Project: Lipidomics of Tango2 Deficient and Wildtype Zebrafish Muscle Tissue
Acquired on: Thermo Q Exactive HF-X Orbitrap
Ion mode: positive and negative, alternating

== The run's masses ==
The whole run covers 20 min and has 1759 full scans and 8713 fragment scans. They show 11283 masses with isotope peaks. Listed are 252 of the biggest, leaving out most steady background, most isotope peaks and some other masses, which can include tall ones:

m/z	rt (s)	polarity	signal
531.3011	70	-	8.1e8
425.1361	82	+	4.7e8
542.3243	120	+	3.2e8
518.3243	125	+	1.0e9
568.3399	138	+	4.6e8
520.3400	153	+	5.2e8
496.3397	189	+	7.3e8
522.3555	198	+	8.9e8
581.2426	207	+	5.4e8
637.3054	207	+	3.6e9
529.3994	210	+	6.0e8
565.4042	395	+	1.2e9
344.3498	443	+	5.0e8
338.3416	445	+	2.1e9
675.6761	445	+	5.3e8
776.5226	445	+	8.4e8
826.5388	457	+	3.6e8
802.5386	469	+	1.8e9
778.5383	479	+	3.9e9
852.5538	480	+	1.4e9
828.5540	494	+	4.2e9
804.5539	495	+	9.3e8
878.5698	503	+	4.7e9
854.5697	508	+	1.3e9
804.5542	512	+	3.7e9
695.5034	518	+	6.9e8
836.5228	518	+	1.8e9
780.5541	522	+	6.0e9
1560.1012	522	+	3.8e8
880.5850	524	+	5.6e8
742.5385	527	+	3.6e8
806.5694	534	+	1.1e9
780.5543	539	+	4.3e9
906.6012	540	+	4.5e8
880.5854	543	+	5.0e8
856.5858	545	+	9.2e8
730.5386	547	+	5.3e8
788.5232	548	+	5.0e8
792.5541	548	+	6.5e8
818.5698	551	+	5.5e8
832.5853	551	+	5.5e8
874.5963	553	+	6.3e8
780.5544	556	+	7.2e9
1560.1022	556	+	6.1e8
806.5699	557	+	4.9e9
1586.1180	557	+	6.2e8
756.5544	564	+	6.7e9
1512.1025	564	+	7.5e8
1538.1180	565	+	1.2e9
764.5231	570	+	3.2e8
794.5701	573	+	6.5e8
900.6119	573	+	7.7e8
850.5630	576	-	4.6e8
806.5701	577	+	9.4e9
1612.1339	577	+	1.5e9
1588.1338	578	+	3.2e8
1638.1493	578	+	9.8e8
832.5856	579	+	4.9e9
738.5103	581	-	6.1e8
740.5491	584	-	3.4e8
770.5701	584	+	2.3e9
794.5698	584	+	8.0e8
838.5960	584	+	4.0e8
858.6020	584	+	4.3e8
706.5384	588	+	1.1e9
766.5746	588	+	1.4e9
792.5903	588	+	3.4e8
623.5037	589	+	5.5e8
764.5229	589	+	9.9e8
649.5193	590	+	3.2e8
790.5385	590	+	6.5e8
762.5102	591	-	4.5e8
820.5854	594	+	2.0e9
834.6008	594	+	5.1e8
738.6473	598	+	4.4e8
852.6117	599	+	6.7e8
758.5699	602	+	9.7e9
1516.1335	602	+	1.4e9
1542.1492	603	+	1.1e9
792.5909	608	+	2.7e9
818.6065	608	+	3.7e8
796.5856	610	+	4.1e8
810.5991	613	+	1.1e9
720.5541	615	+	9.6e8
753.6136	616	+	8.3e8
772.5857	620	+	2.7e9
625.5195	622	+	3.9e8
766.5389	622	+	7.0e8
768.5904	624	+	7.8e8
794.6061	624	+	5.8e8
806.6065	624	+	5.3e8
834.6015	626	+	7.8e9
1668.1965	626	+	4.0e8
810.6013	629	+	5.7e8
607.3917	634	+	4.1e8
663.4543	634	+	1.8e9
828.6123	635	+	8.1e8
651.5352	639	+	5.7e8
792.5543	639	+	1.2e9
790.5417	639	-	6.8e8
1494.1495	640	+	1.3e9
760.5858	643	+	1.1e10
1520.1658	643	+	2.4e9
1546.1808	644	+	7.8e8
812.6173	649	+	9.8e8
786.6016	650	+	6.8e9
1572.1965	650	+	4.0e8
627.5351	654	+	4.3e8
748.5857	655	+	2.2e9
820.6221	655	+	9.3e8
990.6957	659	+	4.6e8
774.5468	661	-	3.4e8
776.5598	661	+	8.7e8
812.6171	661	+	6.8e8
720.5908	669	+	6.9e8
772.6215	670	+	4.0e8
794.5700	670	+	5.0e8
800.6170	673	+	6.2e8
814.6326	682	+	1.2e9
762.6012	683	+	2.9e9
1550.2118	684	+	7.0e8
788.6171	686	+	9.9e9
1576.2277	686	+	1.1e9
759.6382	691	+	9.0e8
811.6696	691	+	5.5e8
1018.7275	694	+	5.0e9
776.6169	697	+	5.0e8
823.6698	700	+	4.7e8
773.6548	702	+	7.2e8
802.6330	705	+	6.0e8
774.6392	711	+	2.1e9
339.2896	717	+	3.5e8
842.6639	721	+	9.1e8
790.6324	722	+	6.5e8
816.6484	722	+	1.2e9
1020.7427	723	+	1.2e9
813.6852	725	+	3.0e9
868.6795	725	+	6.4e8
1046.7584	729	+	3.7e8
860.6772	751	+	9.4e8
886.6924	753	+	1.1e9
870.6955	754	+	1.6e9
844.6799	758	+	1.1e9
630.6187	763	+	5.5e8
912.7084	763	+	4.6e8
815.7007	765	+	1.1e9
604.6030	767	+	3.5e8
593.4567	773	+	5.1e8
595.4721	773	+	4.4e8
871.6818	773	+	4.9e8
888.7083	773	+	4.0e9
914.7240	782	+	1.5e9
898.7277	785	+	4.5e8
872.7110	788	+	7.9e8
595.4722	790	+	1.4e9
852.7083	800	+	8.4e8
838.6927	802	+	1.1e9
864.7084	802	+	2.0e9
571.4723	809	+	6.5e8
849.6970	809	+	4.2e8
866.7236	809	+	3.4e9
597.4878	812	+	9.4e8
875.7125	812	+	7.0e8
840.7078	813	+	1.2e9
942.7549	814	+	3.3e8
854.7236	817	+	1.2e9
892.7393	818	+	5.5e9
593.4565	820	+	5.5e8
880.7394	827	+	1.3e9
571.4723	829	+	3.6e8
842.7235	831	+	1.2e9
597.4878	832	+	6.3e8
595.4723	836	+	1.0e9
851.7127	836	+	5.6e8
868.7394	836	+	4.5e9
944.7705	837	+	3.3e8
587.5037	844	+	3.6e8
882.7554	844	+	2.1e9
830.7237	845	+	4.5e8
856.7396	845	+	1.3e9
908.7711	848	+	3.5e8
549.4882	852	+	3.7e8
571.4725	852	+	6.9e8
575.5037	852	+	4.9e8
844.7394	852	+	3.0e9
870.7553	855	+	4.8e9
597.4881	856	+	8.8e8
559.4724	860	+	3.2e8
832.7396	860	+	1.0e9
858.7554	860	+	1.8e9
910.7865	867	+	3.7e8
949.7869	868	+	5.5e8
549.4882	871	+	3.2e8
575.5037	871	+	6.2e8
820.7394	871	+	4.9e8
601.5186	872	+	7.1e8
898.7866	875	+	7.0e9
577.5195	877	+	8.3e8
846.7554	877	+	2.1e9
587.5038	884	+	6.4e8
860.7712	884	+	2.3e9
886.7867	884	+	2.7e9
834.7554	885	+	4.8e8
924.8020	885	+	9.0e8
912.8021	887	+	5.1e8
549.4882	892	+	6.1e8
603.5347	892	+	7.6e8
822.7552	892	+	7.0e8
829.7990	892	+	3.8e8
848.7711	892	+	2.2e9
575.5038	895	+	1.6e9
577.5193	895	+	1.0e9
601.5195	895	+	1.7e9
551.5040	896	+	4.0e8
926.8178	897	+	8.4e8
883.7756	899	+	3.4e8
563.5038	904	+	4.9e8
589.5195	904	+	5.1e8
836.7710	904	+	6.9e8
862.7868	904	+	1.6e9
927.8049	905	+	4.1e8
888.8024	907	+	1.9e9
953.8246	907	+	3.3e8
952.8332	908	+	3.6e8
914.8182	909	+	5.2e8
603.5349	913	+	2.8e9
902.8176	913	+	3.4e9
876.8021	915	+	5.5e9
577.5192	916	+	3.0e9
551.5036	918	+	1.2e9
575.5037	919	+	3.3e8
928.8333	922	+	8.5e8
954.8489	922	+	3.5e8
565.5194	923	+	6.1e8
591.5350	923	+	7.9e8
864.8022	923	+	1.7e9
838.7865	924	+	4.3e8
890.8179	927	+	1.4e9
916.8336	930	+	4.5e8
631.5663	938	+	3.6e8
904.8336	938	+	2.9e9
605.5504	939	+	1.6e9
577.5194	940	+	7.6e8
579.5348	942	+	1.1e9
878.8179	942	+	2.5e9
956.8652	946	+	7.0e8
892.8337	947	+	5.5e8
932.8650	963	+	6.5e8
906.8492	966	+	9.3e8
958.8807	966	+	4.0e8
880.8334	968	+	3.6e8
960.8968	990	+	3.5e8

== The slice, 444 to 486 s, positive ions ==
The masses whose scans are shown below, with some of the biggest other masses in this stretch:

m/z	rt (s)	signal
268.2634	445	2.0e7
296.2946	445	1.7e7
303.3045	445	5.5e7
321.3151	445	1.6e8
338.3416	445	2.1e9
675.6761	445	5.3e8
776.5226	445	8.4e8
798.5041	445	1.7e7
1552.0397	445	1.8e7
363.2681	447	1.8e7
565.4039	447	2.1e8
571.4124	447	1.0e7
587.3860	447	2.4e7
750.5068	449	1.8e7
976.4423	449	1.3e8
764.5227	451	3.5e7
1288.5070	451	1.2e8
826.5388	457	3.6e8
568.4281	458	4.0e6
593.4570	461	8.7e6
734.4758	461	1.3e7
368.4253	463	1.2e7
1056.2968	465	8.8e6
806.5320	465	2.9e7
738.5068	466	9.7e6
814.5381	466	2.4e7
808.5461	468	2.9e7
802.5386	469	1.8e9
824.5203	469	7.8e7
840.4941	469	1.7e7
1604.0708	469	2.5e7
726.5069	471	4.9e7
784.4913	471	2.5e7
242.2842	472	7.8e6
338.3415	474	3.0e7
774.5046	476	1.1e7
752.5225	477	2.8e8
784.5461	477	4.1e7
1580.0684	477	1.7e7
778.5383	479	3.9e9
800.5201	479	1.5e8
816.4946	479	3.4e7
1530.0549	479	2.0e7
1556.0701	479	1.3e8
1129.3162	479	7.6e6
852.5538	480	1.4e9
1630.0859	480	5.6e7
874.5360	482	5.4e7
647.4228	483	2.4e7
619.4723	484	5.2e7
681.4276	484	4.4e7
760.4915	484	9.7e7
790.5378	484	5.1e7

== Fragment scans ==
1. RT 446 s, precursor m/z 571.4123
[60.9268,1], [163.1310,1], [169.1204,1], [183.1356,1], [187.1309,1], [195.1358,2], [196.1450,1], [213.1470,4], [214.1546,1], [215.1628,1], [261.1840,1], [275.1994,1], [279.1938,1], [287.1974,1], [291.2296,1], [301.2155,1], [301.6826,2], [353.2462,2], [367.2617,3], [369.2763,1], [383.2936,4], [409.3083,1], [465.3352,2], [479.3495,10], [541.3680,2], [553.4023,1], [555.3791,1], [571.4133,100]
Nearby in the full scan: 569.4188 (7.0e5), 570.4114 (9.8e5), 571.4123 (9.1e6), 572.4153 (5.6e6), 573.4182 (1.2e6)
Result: No confident formula. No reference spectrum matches.

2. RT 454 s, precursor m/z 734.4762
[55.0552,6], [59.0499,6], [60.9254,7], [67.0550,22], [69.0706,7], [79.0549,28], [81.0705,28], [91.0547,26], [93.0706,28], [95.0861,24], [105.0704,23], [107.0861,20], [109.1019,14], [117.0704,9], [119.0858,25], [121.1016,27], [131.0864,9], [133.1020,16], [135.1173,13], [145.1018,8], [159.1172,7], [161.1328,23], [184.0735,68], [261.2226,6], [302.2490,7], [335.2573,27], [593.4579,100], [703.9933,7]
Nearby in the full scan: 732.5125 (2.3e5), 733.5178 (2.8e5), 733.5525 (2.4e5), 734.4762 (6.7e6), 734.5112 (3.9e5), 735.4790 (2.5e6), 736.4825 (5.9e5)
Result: Ion formula C41H69NO8P+; adduct and structure open. Class: Glycerophospholipids.
Peaks:
593.4579 C39H61O4+
302.2490 C20H32NO+
261.2226 C18H29O+
184.0735 C5H15NO4P+
161.1328 C12H17+
159.1172 C12H15+
145.1018 C11H13+
135.1173 C10H15+
133.1020 C10H13+
131.0864 C10H11+
121.1016 C9H13+
119.0858 C9H11+
117.0704 C9H9+
109.1019 C8H13+
107.0861 C8H11+
105.0704 C8H9+
95.0861 C7H11+
93.0706 C7H9+
91.0547 C7H7+
81.0705 C6H9+
79.0549 C6H7+
69.0706 C5H9+
67.0550 C5H7+
59.0499 C3H7O+
55.0552 C4H7+

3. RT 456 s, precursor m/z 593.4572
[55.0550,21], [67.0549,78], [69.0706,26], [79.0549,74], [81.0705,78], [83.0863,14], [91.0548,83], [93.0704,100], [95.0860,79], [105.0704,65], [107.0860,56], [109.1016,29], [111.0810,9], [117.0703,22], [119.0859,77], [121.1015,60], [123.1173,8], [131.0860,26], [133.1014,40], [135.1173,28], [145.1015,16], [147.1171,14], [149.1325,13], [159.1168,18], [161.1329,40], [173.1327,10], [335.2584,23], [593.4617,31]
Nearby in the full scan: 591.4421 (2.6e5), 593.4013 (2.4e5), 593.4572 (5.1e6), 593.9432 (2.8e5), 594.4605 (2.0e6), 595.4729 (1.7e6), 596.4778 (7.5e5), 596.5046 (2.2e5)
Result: Ion formula C39H61O4+; adduct and structure open.
Peaks:
593.4617 C39H61O4+ (precursor)
335.2584 C21H35O3+
173.1327 C13H17+
161.1329 C12H17+
159.1168 C12H15+
149.1325 C11H17+
147.1171 C11H15+
145.1015 C11H13+
135.1173 C10H15+
133.1014 C10H13+
131.0860 C10H11+
123.1173 C9H15+
121.1015 C9H13+
119.0859 C9H11+
117.0703 C9H9+
111.0810 C7H11O+
109.1016 C8H13+
107.0860 C8H11+
105.0704 C8H9+
95.0860 C7H11+
93.0704 C7H9+
91.0548 C7H7+
83.0863 C6H11+
81.0705 C6H9+
79.0549 C6H7+
69.0706 C5H9+
67.0549 C5H7+
55.0550 C4H7+

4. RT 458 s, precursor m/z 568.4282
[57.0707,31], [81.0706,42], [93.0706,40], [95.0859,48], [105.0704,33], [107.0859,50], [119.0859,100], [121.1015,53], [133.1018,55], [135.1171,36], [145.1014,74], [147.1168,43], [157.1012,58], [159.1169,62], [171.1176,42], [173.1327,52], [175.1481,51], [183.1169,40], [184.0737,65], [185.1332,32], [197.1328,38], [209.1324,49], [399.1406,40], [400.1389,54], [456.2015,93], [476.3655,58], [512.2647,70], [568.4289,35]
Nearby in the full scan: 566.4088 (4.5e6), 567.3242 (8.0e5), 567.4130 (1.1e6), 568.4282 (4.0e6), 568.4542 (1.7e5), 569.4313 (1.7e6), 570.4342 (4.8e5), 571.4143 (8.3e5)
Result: By mass alone: 173.1327 C13H17+, 171.1176 C13H15+, 159.1169 C12H15+, 157.1012 C12H13+, 147.1168 C11H15+, 145.1014 C11H13+, 135.1171 C10H15+, 133.1018 C10H13+, 121.1015 C9H13+, 119.0859 C9H11+, 107.0859 C8H11+, 105.0704 C8H9+, 95.0859 C7H11+, 93.0706 C7H9+, 81.0706 C6H9+, 57.0707 C4H9+. No confident formula. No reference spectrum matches.

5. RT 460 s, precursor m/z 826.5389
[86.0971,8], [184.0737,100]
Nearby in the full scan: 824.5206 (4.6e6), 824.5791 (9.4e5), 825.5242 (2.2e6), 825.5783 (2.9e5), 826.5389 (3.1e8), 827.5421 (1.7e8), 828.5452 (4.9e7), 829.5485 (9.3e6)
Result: [M+H]+ of PC 40:10, C48H76NO8P.
Peaks:
184.0737 C5H15NO4P+
86.0971 C5H12N+

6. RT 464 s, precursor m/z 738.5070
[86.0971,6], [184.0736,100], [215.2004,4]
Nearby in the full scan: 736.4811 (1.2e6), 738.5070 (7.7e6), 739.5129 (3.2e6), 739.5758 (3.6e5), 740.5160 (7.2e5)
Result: Precursor ion composition C41H73NO8P+; no structure assigned.
Peaks:
184.0736 C5H15NO4P+
86.0971 C5H12N+

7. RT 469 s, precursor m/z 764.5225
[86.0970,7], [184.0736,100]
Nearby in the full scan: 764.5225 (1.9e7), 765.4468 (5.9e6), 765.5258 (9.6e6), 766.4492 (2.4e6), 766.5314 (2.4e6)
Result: Ion formula probably C43H75NO8P+.
Peaks:
184.0736 C5H15NO4P+
86.0970 C5H12N+

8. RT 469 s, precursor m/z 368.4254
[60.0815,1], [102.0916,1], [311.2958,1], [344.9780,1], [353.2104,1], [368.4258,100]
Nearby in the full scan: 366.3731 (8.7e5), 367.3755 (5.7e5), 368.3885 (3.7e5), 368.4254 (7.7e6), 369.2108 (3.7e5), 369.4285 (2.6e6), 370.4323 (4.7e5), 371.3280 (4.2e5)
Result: Ion formula probably C25H54N+. The call may need more than this one scan.

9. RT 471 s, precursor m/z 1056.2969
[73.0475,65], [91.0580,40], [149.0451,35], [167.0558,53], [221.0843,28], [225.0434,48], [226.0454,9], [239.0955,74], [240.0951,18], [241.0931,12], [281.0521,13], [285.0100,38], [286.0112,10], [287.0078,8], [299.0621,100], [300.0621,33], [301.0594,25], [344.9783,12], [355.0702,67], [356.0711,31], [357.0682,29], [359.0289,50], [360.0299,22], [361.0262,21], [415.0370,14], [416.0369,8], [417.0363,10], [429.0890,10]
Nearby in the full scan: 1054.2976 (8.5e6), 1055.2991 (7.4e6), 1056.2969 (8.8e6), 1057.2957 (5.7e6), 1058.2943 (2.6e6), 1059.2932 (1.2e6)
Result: By mass alone: 149.0451 C5H9O5+. No confident formula. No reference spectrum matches.

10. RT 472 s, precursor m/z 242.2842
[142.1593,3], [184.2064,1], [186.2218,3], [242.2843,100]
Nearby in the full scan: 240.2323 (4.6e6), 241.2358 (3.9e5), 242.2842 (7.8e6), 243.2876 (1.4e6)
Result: Tentatively Tetrabutylammonium, CCCC[N+](CCCC)(CCCC)CCCC (C16H36N, [M]+). Class: Organonitrogen compounds.
Peaks:
242.2843 C16H36N+ (precursor)
186.2218 C12H28N+ (C4H8 lost)
184.2064 C12H26N+ (C4H10 lost)
142.1593 C9H20N+
Candidates for C16H36N [M]+, with the chance of each:
Tetrabutylammonium, CCCC[N+](CCCC)(CCCC)CCCC (54%)
something else (46%)

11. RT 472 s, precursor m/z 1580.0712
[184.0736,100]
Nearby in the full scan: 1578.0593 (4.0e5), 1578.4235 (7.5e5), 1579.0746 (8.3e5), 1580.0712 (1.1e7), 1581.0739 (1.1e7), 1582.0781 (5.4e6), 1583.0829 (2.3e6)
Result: Ion formula probably C90H153N2O16P2+.
Peaks:
184.0736 C5H15NO4P+

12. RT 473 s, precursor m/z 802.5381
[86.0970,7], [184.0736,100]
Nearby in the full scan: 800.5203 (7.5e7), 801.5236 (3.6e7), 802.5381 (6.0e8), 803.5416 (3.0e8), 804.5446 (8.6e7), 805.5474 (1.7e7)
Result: [M+H]+ of PC 38:8, C46H76NO8P (rule-based lipid annotation).
Peaks:
184.0736 C5H15NO4P+
86.0970 C5H12N+

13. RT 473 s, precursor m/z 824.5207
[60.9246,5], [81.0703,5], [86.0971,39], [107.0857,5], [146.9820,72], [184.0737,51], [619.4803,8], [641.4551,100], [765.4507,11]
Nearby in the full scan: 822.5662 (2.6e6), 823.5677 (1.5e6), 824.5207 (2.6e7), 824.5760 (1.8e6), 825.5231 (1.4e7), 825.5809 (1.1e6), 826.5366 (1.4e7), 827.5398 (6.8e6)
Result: Elutes with scan 12, and the two masses fit one molecule, C46H76NO8P, as [M+H]+ there and [M+Na]+ here. So this ion is probably C46H76NNaO8P+.
Peaks:
765.4507 C43H67NaO8P+ (C3H9N lost)
146.9820 C2H5NaO4P+
107.0857 C8H11+
86.0971 C5H12N+
81.0703 C6H9+

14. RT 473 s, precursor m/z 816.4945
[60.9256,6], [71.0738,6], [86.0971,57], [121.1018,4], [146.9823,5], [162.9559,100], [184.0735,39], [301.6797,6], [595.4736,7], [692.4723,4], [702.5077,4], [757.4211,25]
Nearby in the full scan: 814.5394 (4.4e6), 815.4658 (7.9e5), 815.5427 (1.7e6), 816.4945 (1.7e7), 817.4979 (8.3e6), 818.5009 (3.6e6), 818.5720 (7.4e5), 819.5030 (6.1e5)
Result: Tentatively the lipid PC 36:6 (C44H76NO8P, [M+K]+). Another ion of the same compound would help confirm this.
Peaks:
757.4211 C41H67KO8P+ (C3H9N lost)
162.9559 C2H5KO4P+
121.1018 C9H13+
86.0971 C5H12N+

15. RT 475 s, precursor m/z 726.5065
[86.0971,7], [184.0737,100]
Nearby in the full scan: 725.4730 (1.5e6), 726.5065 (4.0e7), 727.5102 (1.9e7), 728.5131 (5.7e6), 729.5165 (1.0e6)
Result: C40H73NO8P+; most likely C40H72NO8P as [M+H]+. No structure assigned. Class: Glycerophospholipids.
Peaks:
184.0737 C5H15NO4P+
86.0971 C5H12N+

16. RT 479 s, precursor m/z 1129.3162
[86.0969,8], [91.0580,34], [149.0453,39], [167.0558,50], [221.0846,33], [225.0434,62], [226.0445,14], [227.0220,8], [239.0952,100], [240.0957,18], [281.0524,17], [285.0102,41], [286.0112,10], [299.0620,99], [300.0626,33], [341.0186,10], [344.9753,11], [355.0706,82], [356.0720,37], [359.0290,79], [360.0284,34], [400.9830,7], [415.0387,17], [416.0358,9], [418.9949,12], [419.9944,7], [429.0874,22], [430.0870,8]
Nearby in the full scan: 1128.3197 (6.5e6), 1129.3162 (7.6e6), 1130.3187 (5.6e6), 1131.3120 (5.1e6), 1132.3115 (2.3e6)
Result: By mass alone: 149.0453 C5H9O5+, 86.0969 C5H12N+. No confident formula. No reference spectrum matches.

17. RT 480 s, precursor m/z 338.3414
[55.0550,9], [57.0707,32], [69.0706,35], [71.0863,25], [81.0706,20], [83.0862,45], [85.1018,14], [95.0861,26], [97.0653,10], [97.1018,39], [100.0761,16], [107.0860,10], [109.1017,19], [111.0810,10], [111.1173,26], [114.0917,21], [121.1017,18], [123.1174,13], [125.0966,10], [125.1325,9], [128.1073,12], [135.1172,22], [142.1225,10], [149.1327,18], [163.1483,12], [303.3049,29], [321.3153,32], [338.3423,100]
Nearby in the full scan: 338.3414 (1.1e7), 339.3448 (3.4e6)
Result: C22H44NO+; most likely C22H43NO as [M+H]+. No structure assigned. Class: Fatty Acyls.
Peaks:
338.3423 C22H44NO+ (precursor)
321.3153 C22H41O+ (NH3 lost)
303.3049 C22H39+ (H2O + NH3 lost)
163.1483 C12H19+
149.1327 C11H17+
142.1225 C8H16NO+
135.1172 C10H15+
128.1073 C7H14NO+
125.1325 C9H17+
125.0966 C8H13O+
123.1174 C9H15+
121.1017 C9H13+
114.0917 C6H12NO+
111.1173 C8H15+
111.0810 C7H11O+
109.1017 C8H13+
107.0860 C8H11+
100.0761 C5H10NO+
97.1018 C7H13+
97.0653 C6H9O+
95.0861 C7H11+
85.1018 C6H13+
83.0862 C6H11+
81.0706 C6H9+
71.0863 C5H11+
69.0706 C5H9+
57.0707 C4H9+
55.0550 C4H7+

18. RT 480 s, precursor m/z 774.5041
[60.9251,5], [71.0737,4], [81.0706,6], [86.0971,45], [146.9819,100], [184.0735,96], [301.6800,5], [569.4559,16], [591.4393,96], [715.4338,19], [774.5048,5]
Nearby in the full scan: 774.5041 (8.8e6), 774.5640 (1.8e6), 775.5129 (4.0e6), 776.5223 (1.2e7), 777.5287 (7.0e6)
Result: Ion formula C42H74NNaO8P+; adduct and structure open. Class: Glycerophospholipids.
Peaks:
774.5048 C42H74NNaO8P+ (precursor)
715.4338 C39H65NaO8P+ (C3H9N lost)
146.9819 C2H5NaO4P+
86.0971 C5H12N+
81.0706 C6H9+

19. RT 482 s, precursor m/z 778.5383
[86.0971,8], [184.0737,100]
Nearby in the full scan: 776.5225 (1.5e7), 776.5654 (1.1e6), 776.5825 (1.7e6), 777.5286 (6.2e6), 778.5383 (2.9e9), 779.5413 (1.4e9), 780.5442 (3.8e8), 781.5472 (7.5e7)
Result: Appears at about the same time as scan 14, and together they fit one molecule, C44H76NO8P, as [M+K]+ there and [M+H]+ here. The ion is then C44H77NO8P+.
Peaks:
184.0737 C5H15NO4P+
86.0971 C5H12N+

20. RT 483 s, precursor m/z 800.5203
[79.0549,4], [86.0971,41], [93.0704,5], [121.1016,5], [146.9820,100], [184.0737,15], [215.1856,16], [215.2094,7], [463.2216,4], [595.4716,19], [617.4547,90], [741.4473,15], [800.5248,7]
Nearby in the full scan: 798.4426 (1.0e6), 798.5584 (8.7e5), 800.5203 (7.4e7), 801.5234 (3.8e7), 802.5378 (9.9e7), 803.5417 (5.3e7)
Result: Appears at about the same time as scan 14, and the two masses fit one molecule, C44H76NO8P, as [M+K]+ there and [M+Na]+ here. The ion is then C44H76NNaO8P+.
Peaks:
800.5248 C44H76NNaO8P+ (precursor)
741.4473 C41H67NaO8P+ (C3H9N lost)
146.9820 C2H5NaO4P+
121.1016 C9H13+
93.0704 C7H9+
86.0971 C5H12N+
79.0549 C6H7+

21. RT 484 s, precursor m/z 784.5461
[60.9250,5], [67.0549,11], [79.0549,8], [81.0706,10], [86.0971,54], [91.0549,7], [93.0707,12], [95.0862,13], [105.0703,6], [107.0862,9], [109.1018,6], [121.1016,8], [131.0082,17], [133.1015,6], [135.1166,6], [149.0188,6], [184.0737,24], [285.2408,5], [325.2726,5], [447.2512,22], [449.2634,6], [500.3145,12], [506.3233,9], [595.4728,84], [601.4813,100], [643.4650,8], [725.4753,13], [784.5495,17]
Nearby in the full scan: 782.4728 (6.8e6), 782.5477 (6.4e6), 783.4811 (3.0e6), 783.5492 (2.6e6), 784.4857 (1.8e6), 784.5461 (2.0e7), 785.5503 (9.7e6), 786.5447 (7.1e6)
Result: Precursor loses C3H9N to 725.4753. By mass alone: 133.1015 C10H13+, 121.1016 C9H13+, 109.1018 C8H13+, 107.0862 C8H11+, 105.0703 C8H9+, 95.0862 C7H11+, 93.0707 C7H9+, 91.0549 C7H7+, 86.0971 C5H12N+, 81.0706 C6H9+, 79.0549 C6H7+, 67.0549 C5H7+. No confident formula. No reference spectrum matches.

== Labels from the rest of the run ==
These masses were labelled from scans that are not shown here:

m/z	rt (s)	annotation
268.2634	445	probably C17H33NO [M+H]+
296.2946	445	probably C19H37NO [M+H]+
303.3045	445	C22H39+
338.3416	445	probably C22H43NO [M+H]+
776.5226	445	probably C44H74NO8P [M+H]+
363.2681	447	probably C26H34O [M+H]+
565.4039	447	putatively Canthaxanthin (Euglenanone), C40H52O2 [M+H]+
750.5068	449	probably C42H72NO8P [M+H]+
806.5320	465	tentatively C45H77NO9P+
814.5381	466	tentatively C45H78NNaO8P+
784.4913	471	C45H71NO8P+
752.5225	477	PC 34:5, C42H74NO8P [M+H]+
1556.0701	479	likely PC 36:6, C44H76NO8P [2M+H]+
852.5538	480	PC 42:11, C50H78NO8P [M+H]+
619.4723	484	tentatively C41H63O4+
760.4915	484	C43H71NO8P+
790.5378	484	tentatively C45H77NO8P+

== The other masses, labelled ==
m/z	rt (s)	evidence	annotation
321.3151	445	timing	probably [M+H-NH3]+ of the molecule that gives 338.3416 (C22H43NO)
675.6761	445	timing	probably [2M+H]+ of the molecule that gives 338.3416 (C22H43NO)
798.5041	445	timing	probably [M+Na]+ of the molecule that gives 776.5226 (C44H74NO8P)
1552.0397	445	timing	probably [2M+H]+ of the molecule that gives 776.5226 (C44H74NO8P)
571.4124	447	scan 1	unassigned
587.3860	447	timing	probably [M+Na]+ of the molecule that gives 565.4039 (putatively Canthaxanthin (Euglenanone))
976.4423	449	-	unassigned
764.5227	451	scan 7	tentatively C43H75NO8P+
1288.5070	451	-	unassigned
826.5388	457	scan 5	PC 40:10, C48H76NO8P [M+H]+
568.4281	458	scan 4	unassigned
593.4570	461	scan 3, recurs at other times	C39H61O4+ (perhaps background, or a peak's tail)
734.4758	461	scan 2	C41H69NO8P+
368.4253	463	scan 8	tentatively C25H54N+
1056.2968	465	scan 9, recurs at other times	unassigned (perhaps background, or a peak's tail)
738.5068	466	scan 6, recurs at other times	C41H73NO8P+ (perhaps background, or a peak's tail)
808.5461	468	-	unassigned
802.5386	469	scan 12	PC 38:8, C46H76NO8P [M+H]+
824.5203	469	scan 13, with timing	probably [M+Na]+ of the molecule that gives 802.5386 (PC 38:8)
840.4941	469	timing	probably [M+K]+ of the molecule that gives 802.5386 (PC 38:8)
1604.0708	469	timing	probably [2M+H]+ of the molecule that gives 802.5386 (PC 38:8)
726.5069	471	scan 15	probably C40H72NO8P [M+H]+
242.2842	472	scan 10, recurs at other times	tentatively Tetrabutylammonium, C16H36N [M]+, usually a lab contaminant (perhaps background, or a peak's tail)
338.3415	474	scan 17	probably C22H43NO [M+H]+
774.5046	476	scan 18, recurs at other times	C42H74NNaO8P+ (perhaps background, or a peak's tail)
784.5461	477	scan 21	unassigned
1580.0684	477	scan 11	tentatively C90H153N2O16P2+
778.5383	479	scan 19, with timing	probably [M+H]+ of the molecule that gives 1556.0701 (likely PC 36:6)
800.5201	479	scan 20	probably C44H76NO8P [M+Na]+
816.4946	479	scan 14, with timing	probably [M+K]+ of the molecule that gives 1556.0701 (likely PC 36:6)
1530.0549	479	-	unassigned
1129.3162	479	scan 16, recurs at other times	unassigned (perhaps background, or a peak's tail)
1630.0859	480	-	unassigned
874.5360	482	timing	probably [M+Na]+ of the molecule that gives 852.5538 (PC 42:11)
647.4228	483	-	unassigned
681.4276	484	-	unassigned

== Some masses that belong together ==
- At 445 s, 3 masses probably come from one molecule, C22H43NO: 338.3416 [M+H]+, 675.6761 [2M+H]+ and 321.3151 [M+H-NH3]+.
- At 445 s, 3 masses probably come from one molecule, C44H74NO8P: 776.5226 [M+H]+, 798.5041 [M+Na]+ and 1552.0397 [2M+H]+.
- At 447 s, 2 masses probably come from one molecule, putatively Canthaxanthin (Euglenanone) (C40H52O2): 565.4039 [M+H]+ and 587.3860 [M+Na]+.
- At 469 s, 4 masses probably come from one molecule, PC 38:8 (C46H76NO8P): 802.5386 [M+H]+, 824.5203 [M+Na]+, 840.4941 [M+K]+ and 1604.0708 [2M+H]+.
- At 479 s, 3 masses probably come from one molecule, likely PC 36:6 (C44H76NO8P): 1556.0701 [2M+H]+, 778.5383 [M+H]+ and 816.4946 [M+K]+.
- At 480 s, 2 masses probably come from one molecule, PC 42:11 (C50H78NO8P): 852.5538 [M+H]+ and 874.5360 [M+Na]+.